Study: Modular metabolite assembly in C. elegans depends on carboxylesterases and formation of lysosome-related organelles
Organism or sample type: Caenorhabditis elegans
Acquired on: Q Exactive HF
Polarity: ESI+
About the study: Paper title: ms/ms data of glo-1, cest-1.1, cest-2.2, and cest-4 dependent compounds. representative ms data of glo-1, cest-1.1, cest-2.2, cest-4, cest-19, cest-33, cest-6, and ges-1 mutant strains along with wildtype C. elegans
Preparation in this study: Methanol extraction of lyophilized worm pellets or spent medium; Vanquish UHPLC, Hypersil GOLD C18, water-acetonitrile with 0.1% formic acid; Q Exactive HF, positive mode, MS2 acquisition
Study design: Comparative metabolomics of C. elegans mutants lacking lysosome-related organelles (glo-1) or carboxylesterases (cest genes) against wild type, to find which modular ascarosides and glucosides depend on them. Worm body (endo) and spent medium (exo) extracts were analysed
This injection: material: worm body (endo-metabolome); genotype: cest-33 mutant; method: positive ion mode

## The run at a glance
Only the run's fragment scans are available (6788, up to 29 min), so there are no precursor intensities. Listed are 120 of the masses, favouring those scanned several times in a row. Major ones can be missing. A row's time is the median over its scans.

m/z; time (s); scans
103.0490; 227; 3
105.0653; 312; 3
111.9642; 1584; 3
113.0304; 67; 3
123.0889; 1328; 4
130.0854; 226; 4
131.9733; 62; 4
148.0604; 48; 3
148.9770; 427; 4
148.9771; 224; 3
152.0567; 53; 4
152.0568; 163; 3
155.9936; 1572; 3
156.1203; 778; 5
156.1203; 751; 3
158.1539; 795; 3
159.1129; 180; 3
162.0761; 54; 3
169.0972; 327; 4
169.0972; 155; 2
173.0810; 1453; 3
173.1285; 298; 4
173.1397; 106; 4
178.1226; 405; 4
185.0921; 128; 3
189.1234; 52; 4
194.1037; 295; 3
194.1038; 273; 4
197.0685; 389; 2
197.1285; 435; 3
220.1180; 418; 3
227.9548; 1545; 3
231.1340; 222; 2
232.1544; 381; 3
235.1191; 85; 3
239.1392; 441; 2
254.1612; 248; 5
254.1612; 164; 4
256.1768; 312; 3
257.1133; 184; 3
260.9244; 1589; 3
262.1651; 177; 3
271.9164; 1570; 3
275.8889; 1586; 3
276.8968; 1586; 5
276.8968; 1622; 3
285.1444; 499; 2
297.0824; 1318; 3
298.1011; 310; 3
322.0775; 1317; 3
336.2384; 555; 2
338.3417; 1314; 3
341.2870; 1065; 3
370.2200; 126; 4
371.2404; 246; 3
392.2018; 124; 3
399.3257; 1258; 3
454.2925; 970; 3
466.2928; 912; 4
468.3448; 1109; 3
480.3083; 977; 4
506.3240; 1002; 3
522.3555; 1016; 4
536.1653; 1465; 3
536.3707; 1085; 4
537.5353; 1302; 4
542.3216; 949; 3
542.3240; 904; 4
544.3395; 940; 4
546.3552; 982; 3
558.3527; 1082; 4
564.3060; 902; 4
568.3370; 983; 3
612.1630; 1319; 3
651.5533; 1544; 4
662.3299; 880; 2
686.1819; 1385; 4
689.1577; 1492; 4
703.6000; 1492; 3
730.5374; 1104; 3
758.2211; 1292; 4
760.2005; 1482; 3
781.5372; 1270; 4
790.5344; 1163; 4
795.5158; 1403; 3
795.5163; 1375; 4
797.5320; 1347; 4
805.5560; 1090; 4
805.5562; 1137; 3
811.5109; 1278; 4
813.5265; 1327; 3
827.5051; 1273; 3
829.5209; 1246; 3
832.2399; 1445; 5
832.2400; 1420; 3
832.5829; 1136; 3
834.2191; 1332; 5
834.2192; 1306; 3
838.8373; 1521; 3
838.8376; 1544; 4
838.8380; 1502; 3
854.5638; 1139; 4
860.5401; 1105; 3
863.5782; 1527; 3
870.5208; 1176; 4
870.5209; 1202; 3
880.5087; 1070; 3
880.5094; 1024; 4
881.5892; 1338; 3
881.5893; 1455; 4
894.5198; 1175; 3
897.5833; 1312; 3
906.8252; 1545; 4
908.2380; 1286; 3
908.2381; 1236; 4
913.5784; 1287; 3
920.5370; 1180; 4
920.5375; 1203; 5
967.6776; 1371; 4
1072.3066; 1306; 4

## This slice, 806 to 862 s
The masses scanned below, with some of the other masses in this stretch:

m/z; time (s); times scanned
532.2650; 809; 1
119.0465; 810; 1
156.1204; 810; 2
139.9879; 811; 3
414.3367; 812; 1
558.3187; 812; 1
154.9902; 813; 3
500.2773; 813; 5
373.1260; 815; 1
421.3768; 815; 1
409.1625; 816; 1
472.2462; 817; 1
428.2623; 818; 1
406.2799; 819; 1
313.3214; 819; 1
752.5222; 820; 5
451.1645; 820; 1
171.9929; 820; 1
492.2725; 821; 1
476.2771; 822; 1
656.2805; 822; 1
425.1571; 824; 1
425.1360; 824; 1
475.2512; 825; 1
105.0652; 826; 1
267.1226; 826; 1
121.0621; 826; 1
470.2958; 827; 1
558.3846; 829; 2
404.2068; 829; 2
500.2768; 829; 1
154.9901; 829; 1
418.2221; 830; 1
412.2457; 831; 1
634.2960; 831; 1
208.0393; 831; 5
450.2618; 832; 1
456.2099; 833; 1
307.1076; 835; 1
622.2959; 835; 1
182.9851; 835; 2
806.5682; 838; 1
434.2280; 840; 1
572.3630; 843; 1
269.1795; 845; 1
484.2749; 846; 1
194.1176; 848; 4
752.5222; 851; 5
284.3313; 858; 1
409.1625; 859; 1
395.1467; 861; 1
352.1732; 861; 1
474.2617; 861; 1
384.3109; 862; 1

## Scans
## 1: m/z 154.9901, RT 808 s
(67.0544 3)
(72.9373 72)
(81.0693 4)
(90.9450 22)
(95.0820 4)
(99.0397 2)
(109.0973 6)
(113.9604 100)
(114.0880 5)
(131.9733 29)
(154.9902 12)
Reads as inorganic or metal-containing ion.

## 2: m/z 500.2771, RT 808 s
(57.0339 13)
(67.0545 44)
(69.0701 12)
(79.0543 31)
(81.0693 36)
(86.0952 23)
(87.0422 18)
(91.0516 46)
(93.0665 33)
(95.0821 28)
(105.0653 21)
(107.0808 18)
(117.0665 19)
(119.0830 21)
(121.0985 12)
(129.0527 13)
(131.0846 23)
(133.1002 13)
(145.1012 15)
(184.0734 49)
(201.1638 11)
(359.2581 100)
Composition C25H43NO7P+; not identified further. This scan alone may not settle the call.

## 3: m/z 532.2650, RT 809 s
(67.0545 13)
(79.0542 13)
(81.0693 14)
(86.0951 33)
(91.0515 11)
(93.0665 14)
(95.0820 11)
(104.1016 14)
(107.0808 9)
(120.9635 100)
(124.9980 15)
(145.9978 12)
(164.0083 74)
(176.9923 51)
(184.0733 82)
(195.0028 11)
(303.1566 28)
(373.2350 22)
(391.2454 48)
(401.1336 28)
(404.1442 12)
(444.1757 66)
Fragments with one fitting formula: 107.0808 C3H11N2O2+, 81.0693 C6H9+.

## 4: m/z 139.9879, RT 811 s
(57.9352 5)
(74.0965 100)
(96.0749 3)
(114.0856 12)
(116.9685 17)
Reads as inorganic or metal-containing ion. This scan alone may not settle the call.

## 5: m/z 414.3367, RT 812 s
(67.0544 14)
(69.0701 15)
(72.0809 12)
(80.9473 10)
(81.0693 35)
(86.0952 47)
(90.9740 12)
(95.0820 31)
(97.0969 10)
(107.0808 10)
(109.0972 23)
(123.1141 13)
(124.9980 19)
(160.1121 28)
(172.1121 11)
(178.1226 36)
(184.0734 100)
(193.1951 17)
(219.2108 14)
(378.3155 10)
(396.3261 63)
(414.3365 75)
Fragments with one fitting formula: 107.0808 C3H11N2O2+, 81.0693 C6H9+.

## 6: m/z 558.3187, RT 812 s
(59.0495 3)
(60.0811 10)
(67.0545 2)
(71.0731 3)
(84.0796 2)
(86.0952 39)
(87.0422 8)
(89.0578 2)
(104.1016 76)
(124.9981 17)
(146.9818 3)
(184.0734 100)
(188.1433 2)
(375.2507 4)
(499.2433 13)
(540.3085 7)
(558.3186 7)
Tentative composition C28H49NO8P+. This ion alone may not settle the call.

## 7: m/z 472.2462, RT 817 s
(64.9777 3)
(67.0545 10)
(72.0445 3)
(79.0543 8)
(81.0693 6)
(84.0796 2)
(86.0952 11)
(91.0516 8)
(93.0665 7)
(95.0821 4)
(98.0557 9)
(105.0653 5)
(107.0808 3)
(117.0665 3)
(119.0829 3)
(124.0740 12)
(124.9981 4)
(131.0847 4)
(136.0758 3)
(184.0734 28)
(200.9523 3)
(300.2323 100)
Fragments with one fitting formula: 105.0653 C3H9N2O2+, 81.0693 C6H9+.

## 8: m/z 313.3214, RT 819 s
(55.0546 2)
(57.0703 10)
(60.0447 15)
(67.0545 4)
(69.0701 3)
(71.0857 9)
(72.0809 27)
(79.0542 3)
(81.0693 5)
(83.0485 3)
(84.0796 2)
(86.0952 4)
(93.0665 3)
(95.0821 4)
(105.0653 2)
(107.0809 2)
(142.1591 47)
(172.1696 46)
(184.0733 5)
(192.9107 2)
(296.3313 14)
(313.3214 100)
Fragments with one fitting formula: 105.0653 C3H9N2O2+, 83.0485 C5H7O+, 81.0693 C6H9+.

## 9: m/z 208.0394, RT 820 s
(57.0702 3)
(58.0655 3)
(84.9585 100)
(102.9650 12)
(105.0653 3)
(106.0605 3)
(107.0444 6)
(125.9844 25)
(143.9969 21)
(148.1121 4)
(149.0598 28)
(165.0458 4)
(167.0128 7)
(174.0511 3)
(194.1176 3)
Reads as inorganic or metal-containing ion.

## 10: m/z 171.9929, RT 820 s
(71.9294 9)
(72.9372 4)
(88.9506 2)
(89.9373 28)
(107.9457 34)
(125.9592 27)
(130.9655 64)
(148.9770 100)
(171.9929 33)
Reads as inorganic or metal-containing ion.

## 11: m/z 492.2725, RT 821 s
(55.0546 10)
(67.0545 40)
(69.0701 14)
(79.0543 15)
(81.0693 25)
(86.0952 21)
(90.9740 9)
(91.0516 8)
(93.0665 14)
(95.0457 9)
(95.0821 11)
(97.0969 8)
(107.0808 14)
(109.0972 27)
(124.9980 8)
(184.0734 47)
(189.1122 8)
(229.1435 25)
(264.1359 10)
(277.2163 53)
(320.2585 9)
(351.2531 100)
Fragments with one fitting formula: 107.0808 C3H11N2O2+, 81.0693 C6H9+.

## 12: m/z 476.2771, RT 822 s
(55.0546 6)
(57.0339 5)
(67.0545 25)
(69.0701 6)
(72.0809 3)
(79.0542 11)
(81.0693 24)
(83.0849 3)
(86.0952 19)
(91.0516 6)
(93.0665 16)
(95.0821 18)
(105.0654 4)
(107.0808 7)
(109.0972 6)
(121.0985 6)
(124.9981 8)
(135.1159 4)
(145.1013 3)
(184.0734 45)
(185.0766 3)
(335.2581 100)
Tentative composition C23H43NO7P+.

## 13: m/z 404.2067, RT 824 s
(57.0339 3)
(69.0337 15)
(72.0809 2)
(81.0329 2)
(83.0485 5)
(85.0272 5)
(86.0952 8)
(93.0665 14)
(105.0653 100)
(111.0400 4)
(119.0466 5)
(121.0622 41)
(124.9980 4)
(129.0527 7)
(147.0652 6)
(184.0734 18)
Formula only (level 4): ion C23H26N5O2+; adduct uncertain.
Assigned peaks:
147.0652 C7H7N4+
121.0622 C6H7N3+•
105.0653 C3H9N2O2+
86.0952 C5H12N+
85.0272 C4H5O2+
83.0485 C5H7O+
69.0337 C4H5O+

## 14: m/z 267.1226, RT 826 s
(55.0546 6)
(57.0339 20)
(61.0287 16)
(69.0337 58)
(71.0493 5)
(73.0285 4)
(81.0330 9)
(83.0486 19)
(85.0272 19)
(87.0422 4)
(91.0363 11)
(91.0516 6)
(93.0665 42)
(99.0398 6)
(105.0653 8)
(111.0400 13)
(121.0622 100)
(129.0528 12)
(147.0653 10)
Fragments with one fitting formula: 147.0653 C7H7N4+, 105.0653 C3H9N2O2+, 83.0486 C5H7O+, 81.0330 C5H5O+.

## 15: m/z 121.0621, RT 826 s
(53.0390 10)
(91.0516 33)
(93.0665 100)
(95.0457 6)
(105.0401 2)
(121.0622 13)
Losses from the precursor: CO to 93.0665, CH2O to 91.0516.

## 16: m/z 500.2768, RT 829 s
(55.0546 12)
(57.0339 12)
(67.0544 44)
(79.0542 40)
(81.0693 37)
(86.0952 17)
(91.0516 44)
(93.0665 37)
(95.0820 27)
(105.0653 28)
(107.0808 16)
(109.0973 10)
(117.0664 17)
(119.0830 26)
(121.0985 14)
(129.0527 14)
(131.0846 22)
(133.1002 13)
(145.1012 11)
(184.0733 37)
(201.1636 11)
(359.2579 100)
Composition C25H43NO7P+; not identified further. This scan alone may not settle the call.

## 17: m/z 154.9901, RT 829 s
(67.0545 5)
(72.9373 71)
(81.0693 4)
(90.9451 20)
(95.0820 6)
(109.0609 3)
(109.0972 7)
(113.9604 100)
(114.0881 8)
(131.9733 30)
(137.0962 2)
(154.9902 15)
Reads as inorganic or metal-containing ion.

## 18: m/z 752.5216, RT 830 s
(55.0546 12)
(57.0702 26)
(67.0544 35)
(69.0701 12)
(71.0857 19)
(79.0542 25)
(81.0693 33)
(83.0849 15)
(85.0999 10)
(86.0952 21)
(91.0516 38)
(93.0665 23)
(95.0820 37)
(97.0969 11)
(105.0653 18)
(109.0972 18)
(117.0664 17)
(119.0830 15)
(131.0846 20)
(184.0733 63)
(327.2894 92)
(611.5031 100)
Composition C42H75NO8P+; not identified further.

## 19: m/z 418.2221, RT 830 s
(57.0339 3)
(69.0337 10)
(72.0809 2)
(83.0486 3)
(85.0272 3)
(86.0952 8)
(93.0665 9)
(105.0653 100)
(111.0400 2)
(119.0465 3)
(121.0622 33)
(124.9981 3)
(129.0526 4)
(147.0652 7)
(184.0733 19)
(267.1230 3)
Fragments with one fitting formula: 147.0652 C7H7N4+, 105.0653 C3H9N2O2+.

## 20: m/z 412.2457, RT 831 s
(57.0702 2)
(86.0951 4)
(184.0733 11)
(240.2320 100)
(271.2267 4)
Composition C18H39NO7P+; not identified further. This scan alone may not settle the call.

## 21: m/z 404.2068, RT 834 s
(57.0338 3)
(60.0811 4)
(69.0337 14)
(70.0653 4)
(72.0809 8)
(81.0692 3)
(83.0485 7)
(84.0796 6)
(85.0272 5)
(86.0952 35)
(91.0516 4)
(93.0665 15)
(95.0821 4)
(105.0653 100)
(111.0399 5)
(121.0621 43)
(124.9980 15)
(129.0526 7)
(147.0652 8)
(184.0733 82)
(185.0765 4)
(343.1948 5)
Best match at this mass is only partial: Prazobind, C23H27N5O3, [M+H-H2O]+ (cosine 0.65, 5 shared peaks). Fragments with one fitting formula: 147.0652 C7H7N4+, 105.0653 C3H9N2O2+, 83.0485 C5H7O+.

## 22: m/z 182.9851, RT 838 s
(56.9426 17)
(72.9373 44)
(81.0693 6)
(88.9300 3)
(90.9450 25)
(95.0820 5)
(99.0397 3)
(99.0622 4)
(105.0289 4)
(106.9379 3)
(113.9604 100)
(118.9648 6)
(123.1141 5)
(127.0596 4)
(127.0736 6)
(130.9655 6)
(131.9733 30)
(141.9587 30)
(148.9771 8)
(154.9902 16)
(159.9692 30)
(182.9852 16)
Reads as inorganic or metal-containing ion.

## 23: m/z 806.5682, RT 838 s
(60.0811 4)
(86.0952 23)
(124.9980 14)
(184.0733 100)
Lipid: PC 38:6 (C46H80NO8P, [M+H]+).
Assigned peaks:
124.9980 C2H6O4P+
86.0952 C5H12N+
60.0811 C3H10N+

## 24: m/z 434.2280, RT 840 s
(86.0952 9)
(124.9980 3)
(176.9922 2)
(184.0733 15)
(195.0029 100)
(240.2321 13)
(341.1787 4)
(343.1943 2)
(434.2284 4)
Tentative composition C18H38NNaO7P+. This ion alone may not settle the call.

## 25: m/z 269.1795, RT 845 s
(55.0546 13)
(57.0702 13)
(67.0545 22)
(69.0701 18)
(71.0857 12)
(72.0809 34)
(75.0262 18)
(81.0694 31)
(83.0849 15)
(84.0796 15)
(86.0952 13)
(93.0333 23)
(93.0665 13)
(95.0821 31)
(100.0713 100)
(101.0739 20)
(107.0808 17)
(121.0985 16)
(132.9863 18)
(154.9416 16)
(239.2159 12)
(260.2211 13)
Fragments with one fitting formula: 107.0808 C3H11N2O2+.

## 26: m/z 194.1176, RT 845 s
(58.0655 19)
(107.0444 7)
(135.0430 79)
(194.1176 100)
[M]+ of C11H16NO2; best candidate, uncertain: (4-carboxyphenyl)methyl-trimethylazanium, C[N+](C)(C)Cc1ccc(C(=O)O)cc1.
Assigned peaks:
194.1176 precursor
135.0430 C8H7O2+ loss of C3H9N
58.0655 C3H8N+
Structure candidates for C11H16NO2 [M]+, most likely first:
(4-carboxyphenyl)methyl-trimethylazanium, C[N+](C)(C)Cc1ccc(C(=O)O)cc1, p=0.58
(3-carboxyphenyl)methyl-trimethylazanium, C[N+](C)(C)Cc1cccc(C(=O)O)c1, p=0.06
not listed, p=0.36

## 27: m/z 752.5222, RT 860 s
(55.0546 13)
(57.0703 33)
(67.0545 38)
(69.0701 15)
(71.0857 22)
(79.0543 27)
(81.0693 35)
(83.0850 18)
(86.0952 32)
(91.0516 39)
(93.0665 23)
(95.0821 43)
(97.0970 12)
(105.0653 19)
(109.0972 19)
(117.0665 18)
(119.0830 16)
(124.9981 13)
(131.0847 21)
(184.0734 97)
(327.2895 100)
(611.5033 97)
Composition C42H75NO8P+; not identified further. Likely class: Glycerophospholipids.
Assigned peaks:
327.2895 C23H37N+•
131.0847 C10H11+
124.9981 C2H6O4P+
86.0952 C5H12N+
83.0850 C6H11+
81.0693 C6H9+
79.0543 C6H7+
71.0857 C5H11+
69.0701 C5H9+
67.0545 C5H7+
57.0703 C4H9+
55.0546 C4H7+

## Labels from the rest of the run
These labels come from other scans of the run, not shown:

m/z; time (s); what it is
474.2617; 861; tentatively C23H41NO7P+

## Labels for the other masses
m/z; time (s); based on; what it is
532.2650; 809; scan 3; unknown
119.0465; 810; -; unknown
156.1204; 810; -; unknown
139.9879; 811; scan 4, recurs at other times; probably an inorganic or metal-containing ion (perhaps background, or a peak's tail)
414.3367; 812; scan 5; unknown
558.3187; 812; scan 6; tentatively C28H49NO8P+
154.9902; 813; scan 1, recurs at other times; probably an inorganic or metal-containing ion (perhaps background, or a peak's tail)
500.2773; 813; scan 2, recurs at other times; probably C25H43NO7P+ (perhaps background, or a peak's tail)
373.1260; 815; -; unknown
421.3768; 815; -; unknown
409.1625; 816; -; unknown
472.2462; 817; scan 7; unknown
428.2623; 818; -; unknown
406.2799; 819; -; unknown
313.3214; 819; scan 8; unknown
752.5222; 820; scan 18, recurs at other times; probably C42H75NO8P+ (perhaps background, or a peak's tail)
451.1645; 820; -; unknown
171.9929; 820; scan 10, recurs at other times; probably an inorganic or metal-containing ion (perhaps background, or a peak's tail)
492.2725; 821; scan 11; unknown
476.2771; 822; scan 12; tentatively C23H43NO7P+
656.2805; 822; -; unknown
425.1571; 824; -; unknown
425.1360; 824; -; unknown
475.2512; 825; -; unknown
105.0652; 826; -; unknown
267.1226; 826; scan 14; unknown
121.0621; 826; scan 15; unknown
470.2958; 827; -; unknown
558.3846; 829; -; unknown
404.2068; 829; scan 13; C23H26N5O2+
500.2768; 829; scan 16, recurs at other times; probably C25H43NO7P+ (perhaps background, or a peak's tail)
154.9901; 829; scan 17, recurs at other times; probably an inorganic or metal-containing ion (perhaps background, or a peak's tail)
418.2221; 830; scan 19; unknown
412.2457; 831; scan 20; probably C18H39NO7P+
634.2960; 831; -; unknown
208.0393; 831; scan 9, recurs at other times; probably an inorganic or metal-containing ion (perhaps background, or a peak's tail)
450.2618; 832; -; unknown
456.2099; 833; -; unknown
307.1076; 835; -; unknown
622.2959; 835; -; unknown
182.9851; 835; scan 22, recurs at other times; probably an inorganic or metal-containing ion (perhaps background, or a peak's tail)
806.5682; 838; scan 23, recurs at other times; PC 38:6, C46H80NO8P [M+H]+ (perhaps background, or a peak's tail)
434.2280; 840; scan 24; tentatively C18H38NNaO7P+
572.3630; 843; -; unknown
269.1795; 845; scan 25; unknown
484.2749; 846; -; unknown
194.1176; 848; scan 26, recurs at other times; tentatively (4-carboxyphenyl)methyl-trimethylazanium, C11H16NO2 [M]+, usually a lab contaminant (perhaps background, or a peak's tail)
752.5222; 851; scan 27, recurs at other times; C42H75NO8P+ (perhaps background, or a peak's tail)
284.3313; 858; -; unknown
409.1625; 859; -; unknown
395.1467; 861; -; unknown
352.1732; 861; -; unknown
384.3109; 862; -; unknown